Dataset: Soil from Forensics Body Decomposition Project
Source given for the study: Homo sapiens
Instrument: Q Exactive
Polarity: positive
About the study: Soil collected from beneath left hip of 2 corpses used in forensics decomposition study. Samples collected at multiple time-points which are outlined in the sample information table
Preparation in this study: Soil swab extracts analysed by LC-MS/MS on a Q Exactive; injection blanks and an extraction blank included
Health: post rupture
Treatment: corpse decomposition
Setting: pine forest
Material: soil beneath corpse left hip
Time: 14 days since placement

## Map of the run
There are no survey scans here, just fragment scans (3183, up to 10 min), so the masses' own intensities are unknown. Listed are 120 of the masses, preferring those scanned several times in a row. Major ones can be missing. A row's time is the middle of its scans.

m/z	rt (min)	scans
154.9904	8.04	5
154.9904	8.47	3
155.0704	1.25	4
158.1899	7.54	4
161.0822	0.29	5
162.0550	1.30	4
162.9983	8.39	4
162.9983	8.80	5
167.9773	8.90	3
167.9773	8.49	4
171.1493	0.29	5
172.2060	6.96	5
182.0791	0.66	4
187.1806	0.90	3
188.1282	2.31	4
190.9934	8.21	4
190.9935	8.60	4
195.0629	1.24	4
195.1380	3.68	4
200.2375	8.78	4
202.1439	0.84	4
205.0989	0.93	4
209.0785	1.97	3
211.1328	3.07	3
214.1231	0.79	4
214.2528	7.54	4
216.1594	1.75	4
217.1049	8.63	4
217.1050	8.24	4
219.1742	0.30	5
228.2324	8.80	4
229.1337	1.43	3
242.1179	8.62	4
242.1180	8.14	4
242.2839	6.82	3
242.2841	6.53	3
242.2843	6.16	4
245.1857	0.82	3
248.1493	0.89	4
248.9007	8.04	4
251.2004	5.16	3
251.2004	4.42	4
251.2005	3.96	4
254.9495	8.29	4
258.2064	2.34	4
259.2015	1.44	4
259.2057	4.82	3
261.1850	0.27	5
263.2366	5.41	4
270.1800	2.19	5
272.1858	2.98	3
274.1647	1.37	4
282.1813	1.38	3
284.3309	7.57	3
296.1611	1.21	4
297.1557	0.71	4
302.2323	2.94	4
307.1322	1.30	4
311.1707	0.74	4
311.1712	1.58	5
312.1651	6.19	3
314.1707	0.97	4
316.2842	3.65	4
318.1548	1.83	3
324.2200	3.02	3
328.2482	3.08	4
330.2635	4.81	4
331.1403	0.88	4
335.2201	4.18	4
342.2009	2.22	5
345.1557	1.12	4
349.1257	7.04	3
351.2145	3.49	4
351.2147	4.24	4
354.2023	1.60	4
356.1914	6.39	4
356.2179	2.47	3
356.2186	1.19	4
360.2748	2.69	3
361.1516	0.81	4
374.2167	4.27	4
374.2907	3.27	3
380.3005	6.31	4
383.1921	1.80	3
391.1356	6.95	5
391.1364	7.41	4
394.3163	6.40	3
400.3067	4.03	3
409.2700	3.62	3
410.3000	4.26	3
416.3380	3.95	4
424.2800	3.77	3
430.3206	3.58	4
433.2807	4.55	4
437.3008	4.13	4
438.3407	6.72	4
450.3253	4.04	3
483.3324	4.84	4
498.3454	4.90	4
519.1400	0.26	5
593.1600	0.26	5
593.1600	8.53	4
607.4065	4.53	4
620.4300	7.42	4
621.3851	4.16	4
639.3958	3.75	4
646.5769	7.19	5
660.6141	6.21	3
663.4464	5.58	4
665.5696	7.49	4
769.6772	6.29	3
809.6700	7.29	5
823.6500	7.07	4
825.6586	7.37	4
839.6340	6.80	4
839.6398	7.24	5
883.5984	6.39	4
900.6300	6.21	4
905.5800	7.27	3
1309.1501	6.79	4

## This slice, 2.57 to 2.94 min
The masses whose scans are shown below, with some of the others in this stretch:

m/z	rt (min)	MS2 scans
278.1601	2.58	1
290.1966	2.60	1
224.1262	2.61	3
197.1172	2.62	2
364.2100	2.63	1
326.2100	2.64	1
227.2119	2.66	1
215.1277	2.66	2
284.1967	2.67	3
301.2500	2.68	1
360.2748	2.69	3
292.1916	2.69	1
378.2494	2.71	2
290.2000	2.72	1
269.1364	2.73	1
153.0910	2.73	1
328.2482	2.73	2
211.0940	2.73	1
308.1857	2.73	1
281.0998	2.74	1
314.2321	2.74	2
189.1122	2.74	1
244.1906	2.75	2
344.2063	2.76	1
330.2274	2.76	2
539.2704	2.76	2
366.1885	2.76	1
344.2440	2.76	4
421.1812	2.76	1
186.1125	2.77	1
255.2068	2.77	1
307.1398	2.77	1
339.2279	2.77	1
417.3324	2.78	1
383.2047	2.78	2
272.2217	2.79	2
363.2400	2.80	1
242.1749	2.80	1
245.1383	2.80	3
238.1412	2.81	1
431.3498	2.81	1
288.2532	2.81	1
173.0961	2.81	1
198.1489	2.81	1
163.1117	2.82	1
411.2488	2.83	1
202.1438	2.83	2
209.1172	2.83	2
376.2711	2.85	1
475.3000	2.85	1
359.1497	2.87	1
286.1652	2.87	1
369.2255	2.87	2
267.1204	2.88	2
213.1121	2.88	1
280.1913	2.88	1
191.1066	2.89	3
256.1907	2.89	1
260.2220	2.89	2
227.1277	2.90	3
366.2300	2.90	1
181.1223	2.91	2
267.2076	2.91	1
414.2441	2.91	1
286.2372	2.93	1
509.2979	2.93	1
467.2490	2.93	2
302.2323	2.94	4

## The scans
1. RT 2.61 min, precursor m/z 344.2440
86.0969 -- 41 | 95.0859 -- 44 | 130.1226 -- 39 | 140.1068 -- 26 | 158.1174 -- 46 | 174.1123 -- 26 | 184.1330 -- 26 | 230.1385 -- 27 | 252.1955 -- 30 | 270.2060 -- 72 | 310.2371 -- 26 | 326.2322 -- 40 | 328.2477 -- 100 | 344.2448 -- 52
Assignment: Tentative composition C18H34NO5+.
Assigned peaks: m/z 344.2448 C18H34NO5+ precursor; m/z 326.2322 C18H32NO4+ loss of H2O; m/z 270.2060 C15H28NO3+ loss of C3H6O2; m/z 252.1955 C15H26NO2+ loss of C3H8O3; m/z 230.1385 C11H20NO4+; m/z 184.1330 C10H18NO2+; m/z 174.1123 C8H16NO3+; m/z 158.1174 C8H16NO2+; m/z 140.1068 C8H14NO+; m/z 130.1226 C7H16NO+; m/z 95.0859 C7H11+; m/z 86.0969 C5H12N+

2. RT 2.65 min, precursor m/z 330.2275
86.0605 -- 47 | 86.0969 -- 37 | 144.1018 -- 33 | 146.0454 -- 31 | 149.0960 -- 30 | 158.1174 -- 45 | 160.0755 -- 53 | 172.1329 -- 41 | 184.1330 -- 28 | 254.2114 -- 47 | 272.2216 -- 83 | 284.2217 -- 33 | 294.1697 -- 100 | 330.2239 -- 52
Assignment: Losses from the precursor: CH2O2 to 284.2217. By mass alone: 86.0969 C5H12N+, 86.0605 C4H8NO+. No formula scored well. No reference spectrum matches.

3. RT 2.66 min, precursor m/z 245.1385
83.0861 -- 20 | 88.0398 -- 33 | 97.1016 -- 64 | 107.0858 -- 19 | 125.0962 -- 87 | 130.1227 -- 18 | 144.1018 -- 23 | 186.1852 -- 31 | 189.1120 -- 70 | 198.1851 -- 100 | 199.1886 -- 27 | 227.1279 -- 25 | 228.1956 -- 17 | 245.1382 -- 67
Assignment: Losses from the precursor: H2O to 227.1279, C6H10O5 to 83.0861. By mass alone: 107.0858 C8H11+, 97.1016 C7H13+, 83.0861 C6H11+. No formula scored well. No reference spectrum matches.

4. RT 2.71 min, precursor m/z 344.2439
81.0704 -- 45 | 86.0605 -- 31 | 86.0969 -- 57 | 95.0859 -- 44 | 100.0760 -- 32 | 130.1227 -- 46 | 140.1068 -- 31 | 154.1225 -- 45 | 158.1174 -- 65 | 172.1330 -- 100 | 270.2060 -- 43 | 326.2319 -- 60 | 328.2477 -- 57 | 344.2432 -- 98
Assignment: Tentative composition C18H34NO5+.
Assigned peaks: m/z 344.2432 C18H34NO5+ precursor; m/z 326.2319 C18H32NO4+ loss of H2O; m/z 270.2060 C15H28NO3+ loss of C3H6O2; m/z 172.1330 C9H18NO2+; m/z 158.1174 C8H16NO2+; m/z 154.1225 C9H16NO+; m/z 140.1068 C8H14NO+; m/z 130.1227 C7H16NO+; m/z 100.0760 C5H10NO+; m/z 95.0859 C7H11+; m/z 86.0969 C5H12N+; m/z 86.0605 C4H8NO+; m/z 81.0704 C6H9+

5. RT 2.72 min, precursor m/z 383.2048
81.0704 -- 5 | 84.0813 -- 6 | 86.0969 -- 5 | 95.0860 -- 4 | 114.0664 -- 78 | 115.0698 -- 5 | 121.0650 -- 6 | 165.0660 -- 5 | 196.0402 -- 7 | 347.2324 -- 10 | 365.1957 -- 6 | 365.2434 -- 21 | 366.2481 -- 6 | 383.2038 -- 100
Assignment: Tentative composition C18H32NaO7+. This spectrum alone may not be enough to confirm it.

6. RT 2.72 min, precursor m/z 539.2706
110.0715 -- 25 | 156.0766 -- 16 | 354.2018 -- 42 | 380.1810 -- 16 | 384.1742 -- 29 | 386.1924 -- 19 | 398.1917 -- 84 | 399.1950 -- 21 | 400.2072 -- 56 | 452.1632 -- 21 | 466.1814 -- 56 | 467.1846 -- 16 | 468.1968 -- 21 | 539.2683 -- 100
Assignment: By mass alone: 156.0766 C6H10N3O2+, 110.0715 C5H8N3+. No formula scored well. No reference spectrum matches.

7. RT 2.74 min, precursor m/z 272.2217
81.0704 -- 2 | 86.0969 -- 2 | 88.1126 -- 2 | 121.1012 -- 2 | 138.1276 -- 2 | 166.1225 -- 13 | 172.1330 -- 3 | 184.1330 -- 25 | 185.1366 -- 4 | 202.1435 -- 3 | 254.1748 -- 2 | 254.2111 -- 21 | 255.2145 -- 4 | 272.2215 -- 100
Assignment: Composition C15H30NO3+; not identified further.
Assigned peaks: m/z 272.2215 C15H30NO3+ precursor; m/z 254.2111 C15H28NO2+ loss of H2O; m/z 202.1435 C10H20NO3+ loss of C5H10; m/z 184.1330 C10H18NO2+ loss of C5H12O; m/z 172.1330 C9H18NO2+; m/z 138.1276 C9H16N+; m/z 88.1126 C5H14N+; m/z 86.0969 C5H12N+; m/z 81.0704 C6H9+

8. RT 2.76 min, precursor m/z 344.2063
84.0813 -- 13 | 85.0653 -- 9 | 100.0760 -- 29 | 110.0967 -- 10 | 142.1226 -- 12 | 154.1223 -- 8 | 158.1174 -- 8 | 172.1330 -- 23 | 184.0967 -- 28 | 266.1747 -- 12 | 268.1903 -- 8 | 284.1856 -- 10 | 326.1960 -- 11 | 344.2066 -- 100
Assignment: Tentative composition C17H30NO6+.
Assigned peaks: m/z 344.2066 C17H30NO6+ precursor; m/z 326.1960 C17H28NO5+ loss of H2O; m/z 284.1856 C15H26NO4+ loss of C2H4O2; m/z 268.1903 C15H26NO3+ loss of C2H4O3; m/z 266.1747 C15H24NO3+ loss of C2H6O3; m/z 184.0967 C9H14NO3+; m/z 172.1330 C9H18NO2+; m/z 158.1174 C8H16NO2+; m/z 154.1223 C9H16NO+; m/z 142.1226 C8H16NO+; m/z 110.0967 C7H12N+; m/z 100.0760 C5H10NO+; m/z 85.0653 C5H9O+; m/z 84.0813 C5H10N+

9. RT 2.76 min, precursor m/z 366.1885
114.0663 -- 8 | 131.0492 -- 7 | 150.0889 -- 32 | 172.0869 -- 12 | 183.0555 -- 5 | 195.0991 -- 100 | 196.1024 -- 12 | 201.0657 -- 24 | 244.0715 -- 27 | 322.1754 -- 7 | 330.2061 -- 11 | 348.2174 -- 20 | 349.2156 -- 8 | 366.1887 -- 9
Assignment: Tentative composition C17H29NNaO6+.
Assigned peaks: m/z 366.1887 C17H29NNaO6+ precursor; m/z 195.0991 C9H16NaO3+; m/z 172.0869 C10H13NaO+•; m/z 150.0889 C7H13NNaO+; m/z 131.0492 C9H7O+

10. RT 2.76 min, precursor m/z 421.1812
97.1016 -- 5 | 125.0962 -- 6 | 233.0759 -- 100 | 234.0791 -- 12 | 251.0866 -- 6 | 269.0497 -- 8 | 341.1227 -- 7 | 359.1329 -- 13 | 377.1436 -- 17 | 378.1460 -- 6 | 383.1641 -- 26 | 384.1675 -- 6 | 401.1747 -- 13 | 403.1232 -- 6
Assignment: Losses from the precursor: HF to 401.1747. By mass alone: 97.1016 C7H13+. No formula scored well. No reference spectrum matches.

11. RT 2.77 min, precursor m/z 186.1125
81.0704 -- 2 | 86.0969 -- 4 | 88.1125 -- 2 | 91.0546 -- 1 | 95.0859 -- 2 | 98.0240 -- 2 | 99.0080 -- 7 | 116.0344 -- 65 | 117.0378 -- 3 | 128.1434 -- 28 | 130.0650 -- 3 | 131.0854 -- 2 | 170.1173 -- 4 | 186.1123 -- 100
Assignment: Ion C9H16NO3+, likely [M+H]+ of C9H15NO3; structure open.
Possible structures for C9H15NO3 [M+H]+ (probability): 18% 4-(2-methylbutylamino)-4-oxobut-2-enoic acid, CCC(C)CNC(=O)C=CC(=O)O; 82% not listed
Assigned peaks: m/z 186.1123 C9H16NO3+ precursor; m/z 116.0344 C4H6NO3+ loss of C5H10; m/z 99.0080 C4H3O3+ loss of C5H13N; m/z 86.0969 C5H12N+

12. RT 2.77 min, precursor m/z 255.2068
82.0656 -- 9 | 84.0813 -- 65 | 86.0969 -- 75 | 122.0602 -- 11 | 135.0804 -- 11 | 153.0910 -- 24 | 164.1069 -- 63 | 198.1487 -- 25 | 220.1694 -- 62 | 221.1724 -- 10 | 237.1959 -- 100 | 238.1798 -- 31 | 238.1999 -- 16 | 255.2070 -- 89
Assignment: Composition C14H27N2O2+; not identified further.
Assigned peaks: m/z 255.2070 C14H27N2O2+ precursor; m/z 238.1798 C14H24NO2+ loss of NH3; m/z 237.1959 C14H25N2O+ loss of H2O; m/z 220.1694 C14H22NO+ loss of H2O + NH3; m/z 198.1487 C11H20NO2+ loss of C3H7N; m/z 153.0910 C9H13O2+; m/z 135.0804 C9H11O+; m/z 122.0602 C7H8NO+; m/z 86.0969 C5H12N+; m/z 84.0813 C5H10N+; m/z 82.0656 C5H8N+

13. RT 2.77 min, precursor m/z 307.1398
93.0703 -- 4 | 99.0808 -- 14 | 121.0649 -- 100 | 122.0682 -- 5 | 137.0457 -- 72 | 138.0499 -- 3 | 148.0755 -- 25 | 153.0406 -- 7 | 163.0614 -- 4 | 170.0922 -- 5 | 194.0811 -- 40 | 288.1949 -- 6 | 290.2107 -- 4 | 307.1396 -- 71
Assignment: Ion C14H19N4O4+, likely [M+H]+ of C14H18N4O4; structure open.
Possible structures for C14H18N4O4 [M+H]+ (probability): 14% O=C(O)CCCCCCCC(=O)n1cnc2c(=O)[nH]cnc21 (in silico); 5% CCCC(=O)C(O)C1CCC(n2cnc3c(=O)[nH]cnc32)O1; 3% CC(C)C(=O)OCC1CCC(n2cnc3c(=O)[nH]cnc32)O1; 78% not listed
Assigned peaks: m/z 307.1396 C14H19N4O4+ precursor; m/z 194.0811 C10H12NO3+; m/z 170.0922 C7H12N3O2+; m/z 153.0406 C5H5N4O2+; m/z 148.0755 C9H10NO+; m/z 137.0457 C5H5N4O+; m/z 121.0649 C8H9O+; m/z 99.0808 C6H11O+; m/z 93.0703 C7H9+

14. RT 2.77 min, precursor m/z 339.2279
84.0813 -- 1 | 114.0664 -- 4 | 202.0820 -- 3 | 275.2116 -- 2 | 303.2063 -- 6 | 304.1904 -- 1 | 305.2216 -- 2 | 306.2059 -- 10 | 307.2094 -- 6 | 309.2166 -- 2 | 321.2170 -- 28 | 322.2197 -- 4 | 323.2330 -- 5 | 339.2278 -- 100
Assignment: Tentative composition C18H31N2O4+. This ion alone may not settle the call.
Assigned peaks: m/z 339.2278 C18H31N2O4+ precursor; m/z 321.2170 C18H29N2O3+ loss of H2O; m/z 304.1904 C18H26NO3+ loss of H2O + NH3; m/z 303.2063 C18H27N2O2+ loss of 2 H2O; m/z 275.2116 C17H27N2O+ loss of CH2O2 + H2O; m/z 84.0813 C5H10N+

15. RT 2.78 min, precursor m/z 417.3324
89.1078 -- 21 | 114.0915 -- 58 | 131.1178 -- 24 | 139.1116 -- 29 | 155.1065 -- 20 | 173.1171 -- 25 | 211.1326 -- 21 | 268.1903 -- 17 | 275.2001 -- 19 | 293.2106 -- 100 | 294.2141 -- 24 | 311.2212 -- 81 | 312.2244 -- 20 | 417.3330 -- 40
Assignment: Formula candidates: C22H45N2O5+ 0.60. Top candidate: [M+H]+ of C22H44N2O5. Under C22H45N2O5+: assigned product ions: 211.1326 C12H19O3+, 173.1171 C9H17O3+, 155.1065 C9H15O2+, 139.1116 C9H15O+, 131.1178 C6H15N2O+, 114.0915 C6H12NO+, 89.1078 C4H13N2+. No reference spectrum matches.

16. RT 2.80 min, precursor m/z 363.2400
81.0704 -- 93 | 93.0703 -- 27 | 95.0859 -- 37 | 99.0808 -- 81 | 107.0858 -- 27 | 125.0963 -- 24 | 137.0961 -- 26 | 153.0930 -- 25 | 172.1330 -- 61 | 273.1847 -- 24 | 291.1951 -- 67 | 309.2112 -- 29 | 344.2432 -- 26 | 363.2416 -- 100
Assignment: By mass alone: 137.0961 C9H13O+, 107.0858 C8H11+, 99.0808 C6H11O+, 95.0859 C7H11+, 93.0703 C7H9+, 81.0704 C6H9+. No formula scored well. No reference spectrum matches.

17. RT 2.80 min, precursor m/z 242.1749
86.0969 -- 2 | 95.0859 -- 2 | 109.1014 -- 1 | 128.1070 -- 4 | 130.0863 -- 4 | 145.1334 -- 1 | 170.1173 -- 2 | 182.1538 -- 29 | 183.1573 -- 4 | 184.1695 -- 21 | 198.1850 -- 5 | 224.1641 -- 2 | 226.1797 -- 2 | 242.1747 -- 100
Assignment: Composition C13H24NO3+; not identified further.
Assigned peaks: m/z 242.1747 C13H24NO3+ precursor; m/z 224.1641 C13H22NO2+ loss of H2O; m/z 198.1850 C12H24NO+ loss of CO2; m/z 184.1695 C11H22NO+ loss of C2H2O2; m/z 182.1538 C11H20NO+ loss of C2H4O2; m/z 170.1173 C9H16NO2+ loss of C4H8O; m/z 130.0863 C6H12NO2+; m/z 128.1070 C7H14NO+; m/z 109.1014 C8H13+; m/z 95.0859 C7H11+; m/z 86.0969 C5H12N+

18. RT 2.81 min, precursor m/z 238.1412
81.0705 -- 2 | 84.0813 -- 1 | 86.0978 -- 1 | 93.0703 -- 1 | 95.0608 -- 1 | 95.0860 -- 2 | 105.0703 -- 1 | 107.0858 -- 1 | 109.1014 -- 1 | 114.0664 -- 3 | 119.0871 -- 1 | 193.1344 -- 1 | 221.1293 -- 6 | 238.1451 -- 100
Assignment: By mass alone: 109.1014 C8H13+, 95.0860 C7H11+, 84.0813 C5H10N+, 81.0705 C6H9+. No formula scored well. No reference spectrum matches.

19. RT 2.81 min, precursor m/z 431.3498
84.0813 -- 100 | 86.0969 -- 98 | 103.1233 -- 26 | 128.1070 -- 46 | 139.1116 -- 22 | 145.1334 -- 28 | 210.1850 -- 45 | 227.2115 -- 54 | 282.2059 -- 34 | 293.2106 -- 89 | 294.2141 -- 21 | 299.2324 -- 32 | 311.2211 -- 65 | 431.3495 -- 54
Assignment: By mass alone: 128.1070 C7H14NO+, 103.1233 C5H15N2+, 86.0969 C5H12N+, 84.0813 C5H10N+. No formula scored well. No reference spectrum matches.

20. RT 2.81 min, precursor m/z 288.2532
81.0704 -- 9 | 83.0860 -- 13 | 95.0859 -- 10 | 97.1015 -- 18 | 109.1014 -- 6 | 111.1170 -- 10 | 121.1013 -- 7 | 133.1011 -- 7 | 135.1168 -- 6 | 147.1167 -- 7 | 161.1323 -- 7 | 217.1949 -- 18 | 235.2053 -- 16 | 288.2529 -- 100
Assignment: Composition C16H34NO3+; not identified further.
Assigned peaks: m/z 288.2529 C16H34NO3+ precursor; m/z 235.2053 C16H27O+ loss of 2 H2O + NH3; m/z 217.1949 C16H25+; m/z 147.1167 C11H15+; m/z 135.1168 C10H15+; m/z 111.1170 C8H15+; m/z 109.1014 C8H13+; m/z 97.1015 C7H13+; m/z 95.0859 C7H11+; m/z 83.0860 C6H11+; m/z 81.0704 C6H9+

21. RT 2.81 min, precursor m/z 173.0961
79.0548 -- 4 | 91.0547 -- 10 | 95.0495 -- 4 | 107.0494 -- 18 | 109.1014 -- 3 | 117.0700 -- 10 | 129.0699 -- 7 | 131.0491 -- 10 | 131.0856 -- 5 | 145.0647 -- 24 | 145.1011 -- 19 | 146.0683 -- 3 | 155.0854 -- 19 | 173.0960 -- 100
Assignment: Composition C12H13O+; not identified further.
Assigned peaks: m/z 173.0960 C12H13O+ precursor; m/z 155.0854 C12H11+ loss of H2O; m/z 145.1011 C11H13+ loss of CO; m/z 145.0647 C10H9O+ loss of C2H4; m/z 131.0856 C10H11+ loss of C2H2O; m/z 131.0491 C9H7O+ loss of C3H6; m/z 129.0699 C10H9+ loss of C2H4O; m/z 117.0700 C9H9+ loss of C3H4O; m/z 107.0494 C7H7O+ loss of C5H6; m/z 95.0495 C6H7O+ loss of C6H6; m/z 91.0547 C7H7+ loss of C5H6O; m/z 79.0548 C6H7+ loss of C6H6O

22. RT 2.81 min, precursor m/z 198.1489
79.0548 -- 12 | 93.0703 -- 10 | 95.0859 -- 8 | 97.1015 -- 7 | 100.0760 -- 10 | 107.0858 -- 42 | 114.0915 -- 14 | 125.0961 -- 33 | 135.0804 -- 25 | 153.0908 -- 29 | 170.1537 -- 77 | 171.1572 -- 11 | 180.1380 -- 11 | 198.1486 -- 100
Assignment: Composition C11H20NO2+; not identified further.
Assigned peaks: m/z 198.1486 C11H20NO2+ precursor; m/z 180.1380 C11H18NO+ loss of H2O; m/z 170.1537 C10H20NO+ loss of CO; m/z 153.0908 C9H13O2+ loss of C2H7N; m/z 135.0804 C9H11O+; m/z 107.0858 C8H11+ loss of C3H9NO2; m/z 97.1015 C7H13+; m/z 95.0859 C7H11+; m/z 93.0703 C7H9+; m/z 79.0548 C6H7+

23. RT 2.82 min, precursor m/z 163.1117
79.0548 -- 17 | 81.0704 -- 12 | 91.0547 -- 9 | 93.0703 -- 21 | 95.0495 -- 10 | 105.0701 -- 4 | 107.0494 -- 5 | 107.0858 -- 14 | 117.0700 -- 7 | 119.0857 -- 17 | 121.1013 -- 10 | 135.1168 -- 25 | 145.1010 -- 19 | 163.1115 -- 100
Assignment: Composition C11H15O+; not identified further.
Assigned peaks: m/z 163.1115 C11H15O+ precursor; m/z 145.1010 C11H13+ loss of H2O; m/z 135.1168 C10H15+ loss of CO; m/z 119.0857 C9H11+ loss of C2H4O; m/z 117.0700 C9H9+ loss of C2H6O; m/z 107.0858 C8H11+ loss of C3H4O; m/z 107.0494 C7H7O+ loss of C4H8; m/z 105.0701 C8H9+ loss of C3H6O; m/z 95.0495 C6H7O+ loss of C5H8; m/z 93.0703 C7H9+ loss of C4H6O; m/z 91.0547 C7H7+ loss of C4H8O; m/z 81.0704 C6H9+ loss of C5H6O; m/z 79.0548 C6H7+ loss of C5H8O

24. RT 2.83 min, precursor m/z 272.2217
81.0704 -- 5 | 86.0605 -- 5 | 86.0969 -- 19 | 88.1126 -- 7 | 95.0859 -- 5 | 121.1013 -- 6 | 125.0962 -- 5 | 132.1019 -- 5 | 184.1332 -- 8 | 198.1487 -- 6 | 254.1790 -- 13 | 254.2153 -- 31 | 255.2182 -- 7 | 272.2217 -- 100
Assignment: Composition C15H30NO3+; not identified further.
Assigned peaks: m/z 272.2217 C15H30NO3+ precursor; m/z 198.1487 C11H20NO2+ loss of C4H10O; m/z 184.1332 C10H18NO2+ loss of C5H12O; m/z 132.1019 C6H14NO2+; m/z 95.0859 C7H11+; m/z 88.1126 C5H14N+; m/z 86.0969 C5H12N+; m/z 86.0605 C4H8NO+; m/z 81.0704 C6H9+

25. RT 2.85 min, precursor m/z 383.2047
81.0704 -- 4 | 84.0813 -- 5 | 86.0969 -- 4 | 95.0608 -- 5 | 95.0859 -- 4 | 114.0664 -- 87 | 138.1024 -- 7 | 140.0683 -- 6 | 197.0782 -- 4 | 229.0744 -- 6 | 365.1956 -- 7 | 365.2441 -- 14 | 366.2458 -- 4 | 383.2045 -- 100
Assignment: Tentative composition C18H32NaO7+. This spectrum alone may not be enough to confirm it.

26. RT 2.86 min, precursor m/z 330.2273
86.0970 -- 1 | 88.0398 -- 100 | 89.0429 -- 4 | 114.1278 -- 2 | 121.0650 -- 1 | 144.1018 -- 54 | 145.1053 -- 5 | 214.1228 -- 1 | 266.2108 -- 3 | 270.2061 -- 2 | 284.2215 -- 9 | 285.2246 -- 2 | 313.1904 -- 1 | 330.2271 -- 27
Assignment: Ion C17H32NO5+, likely [M+H]+ of C17H31NO5; structure open.
Assigned peaks: m/z 330.2271 C17H32NO5+ precursor; m/z 284.2215 C16H30NO3+ loss of CH2O2; m/z 144.1018 C7H14NO2+; m/z 88.0398 C3H6NO2+

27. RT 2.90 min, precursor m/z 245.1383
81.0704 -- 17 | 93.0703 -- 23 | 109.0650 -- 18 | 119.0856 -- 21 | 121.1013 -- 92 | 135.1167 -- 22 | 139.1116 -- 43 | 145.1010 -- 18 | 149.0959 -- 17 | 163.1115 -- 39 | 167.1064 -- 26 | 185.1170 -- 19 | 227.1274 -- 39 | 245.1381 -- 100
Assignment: Composition C12H21O5+; not identified further.
Assigned peaks: m/z 245.1381 C12H21O5+ precursor; m/z 227.1274 C12H19O4+ loss of H2O; m/z 185.1170 C10H17O3+ loss of C2H4O2; m/z 167.1064 C10H15O2+ loss of C2H6O3; m/z 163.1115 C11H15O+; m/z 149.0959 C10H13O+; m/z 145.1010 C11H13+; m/z 139.1116 C9H15O+; m/z 135.1167 C10H15+; m/z 119.0856 C9H11+; m/z 109.0650 C7H9O+; m/z 93.0703 C7H9+; m/z 81.0704 C6H9+

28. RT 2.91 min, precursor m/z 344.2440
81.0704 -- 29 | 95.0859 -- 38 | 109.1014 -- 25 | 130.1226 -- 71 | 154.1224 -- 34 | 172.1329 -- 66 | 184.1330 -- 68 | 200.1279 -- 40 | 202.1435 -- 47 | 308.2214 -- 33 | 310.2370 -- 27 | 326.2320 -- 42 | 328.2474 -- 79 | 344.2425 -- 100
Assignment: Composition C18H34NO5+; not identified further.
Assigned peaks: m/z 344.2425 C18H34NO5+ precursor; m/z 326.2320 C18H32NO4+ loss of H2O; m/z 308.2214 C18H30NO3+ loss of 2 H2O; m/z 202.1435 C10H20NO3+; m/z 200.1279 C10H18NO3+; m/z 184.1330 C10H18NO2+; m/z 172.1329 C9H18NO2+; m/z 154.1224 C9H16NO+; m/z 130.1226 C7H16NO+; m/z 109.1014 C8H13+; m/z 95.0859 C7H11+; m/z 81.0704 C6H9+

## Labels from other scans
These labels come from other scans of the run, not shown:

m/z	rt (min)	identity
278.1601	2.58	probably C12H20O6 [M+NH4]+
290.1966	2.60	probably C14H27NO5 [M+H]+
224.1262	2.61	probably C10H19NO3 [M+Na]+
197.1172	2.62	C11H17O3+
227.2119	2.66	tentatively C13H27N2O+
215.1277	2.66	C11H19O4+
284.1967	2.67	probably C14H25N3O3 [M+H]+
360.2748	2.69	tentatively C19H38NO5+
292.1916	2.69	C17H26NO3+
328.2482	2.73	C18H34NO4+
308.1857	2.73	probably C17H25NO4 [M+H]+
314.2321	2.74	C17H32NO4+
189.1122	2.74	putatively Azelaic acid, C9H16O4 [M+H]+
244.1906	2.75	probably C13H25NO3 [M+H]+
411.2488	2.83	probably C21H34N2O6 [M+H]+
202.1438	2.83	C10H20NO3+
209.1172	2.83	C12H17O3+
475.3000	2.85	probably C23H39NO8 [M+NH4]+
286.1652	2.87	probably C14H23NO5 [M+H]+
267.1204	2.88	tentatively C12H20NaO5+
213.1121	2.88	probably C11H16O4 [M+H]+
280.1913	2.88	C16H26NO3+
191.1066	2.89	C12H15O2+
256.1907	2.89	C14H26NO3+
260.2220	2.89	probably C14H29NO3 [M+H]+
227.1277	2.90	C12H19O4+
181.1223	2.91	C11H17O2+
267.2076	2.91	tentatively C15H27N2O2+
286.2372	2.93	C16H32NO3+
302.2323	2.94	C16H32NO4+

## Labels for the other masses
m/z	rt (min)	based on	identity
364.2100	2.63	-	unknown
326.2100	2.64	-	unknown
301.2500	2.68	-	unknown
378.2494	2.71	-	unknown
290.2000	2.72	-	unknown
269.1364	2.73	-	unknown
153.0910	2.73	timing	probably [M+H-2H2O]+ of the molecule that gives 189.1122 (putatively Azelaic acid)
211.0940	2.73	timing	probably [M+Na]+ of the molecule that gives 189.1122 (putatively Azelaic acid)
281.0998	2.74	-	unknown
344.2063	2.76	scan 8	tentatively C17H30NO6+
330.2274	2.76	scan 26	probably C17H31NO5 [M+H]+
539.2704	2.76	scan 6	unknown
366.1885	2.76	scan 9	tentatively C17H29NNaO6+
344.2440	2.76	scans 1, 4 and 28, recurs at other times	tentatively C18H34NO5+ (perhaps background, or a peak's tail)
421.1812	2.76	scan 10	unknown
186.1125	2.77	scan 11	probably C9H15NO3 [M+H]+
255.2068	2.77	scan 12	C14H27N2O2+
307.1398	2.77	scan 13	probably C14H18N4O4 [M+H]+
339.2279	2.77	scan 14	tentatively C18H31N2O4+
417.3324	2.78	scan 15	unknown
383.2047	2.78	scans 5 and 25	tentatively C18H32NaO7+
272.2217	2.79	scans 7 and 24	C15H30NO3+
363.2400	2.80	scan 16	unknown
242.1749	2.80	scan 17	C13H24NO3+
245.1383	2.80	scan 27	C12H21O5+
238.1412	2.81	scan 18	unknown
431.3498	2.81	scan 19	unknown
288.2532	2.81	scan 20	C16H34NO3+
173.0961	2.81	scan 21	C12H13O+
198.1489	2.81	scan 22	C11H20NO2+
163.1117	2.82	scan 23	C11H15O+
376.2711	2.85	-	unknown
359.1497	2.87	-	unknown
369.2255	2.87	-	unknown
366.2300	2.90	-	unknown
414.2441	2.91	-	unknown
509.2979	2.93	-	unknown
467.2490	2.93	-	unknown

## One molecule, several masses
- At 2.74 min, 3 masses probably come from one molecule, putatively Azelaic acid (C9H16O4): 189.1122 [M+H]+, 211.0940 [M+Na]+ and 153.0910 [M+H-2H2O]+.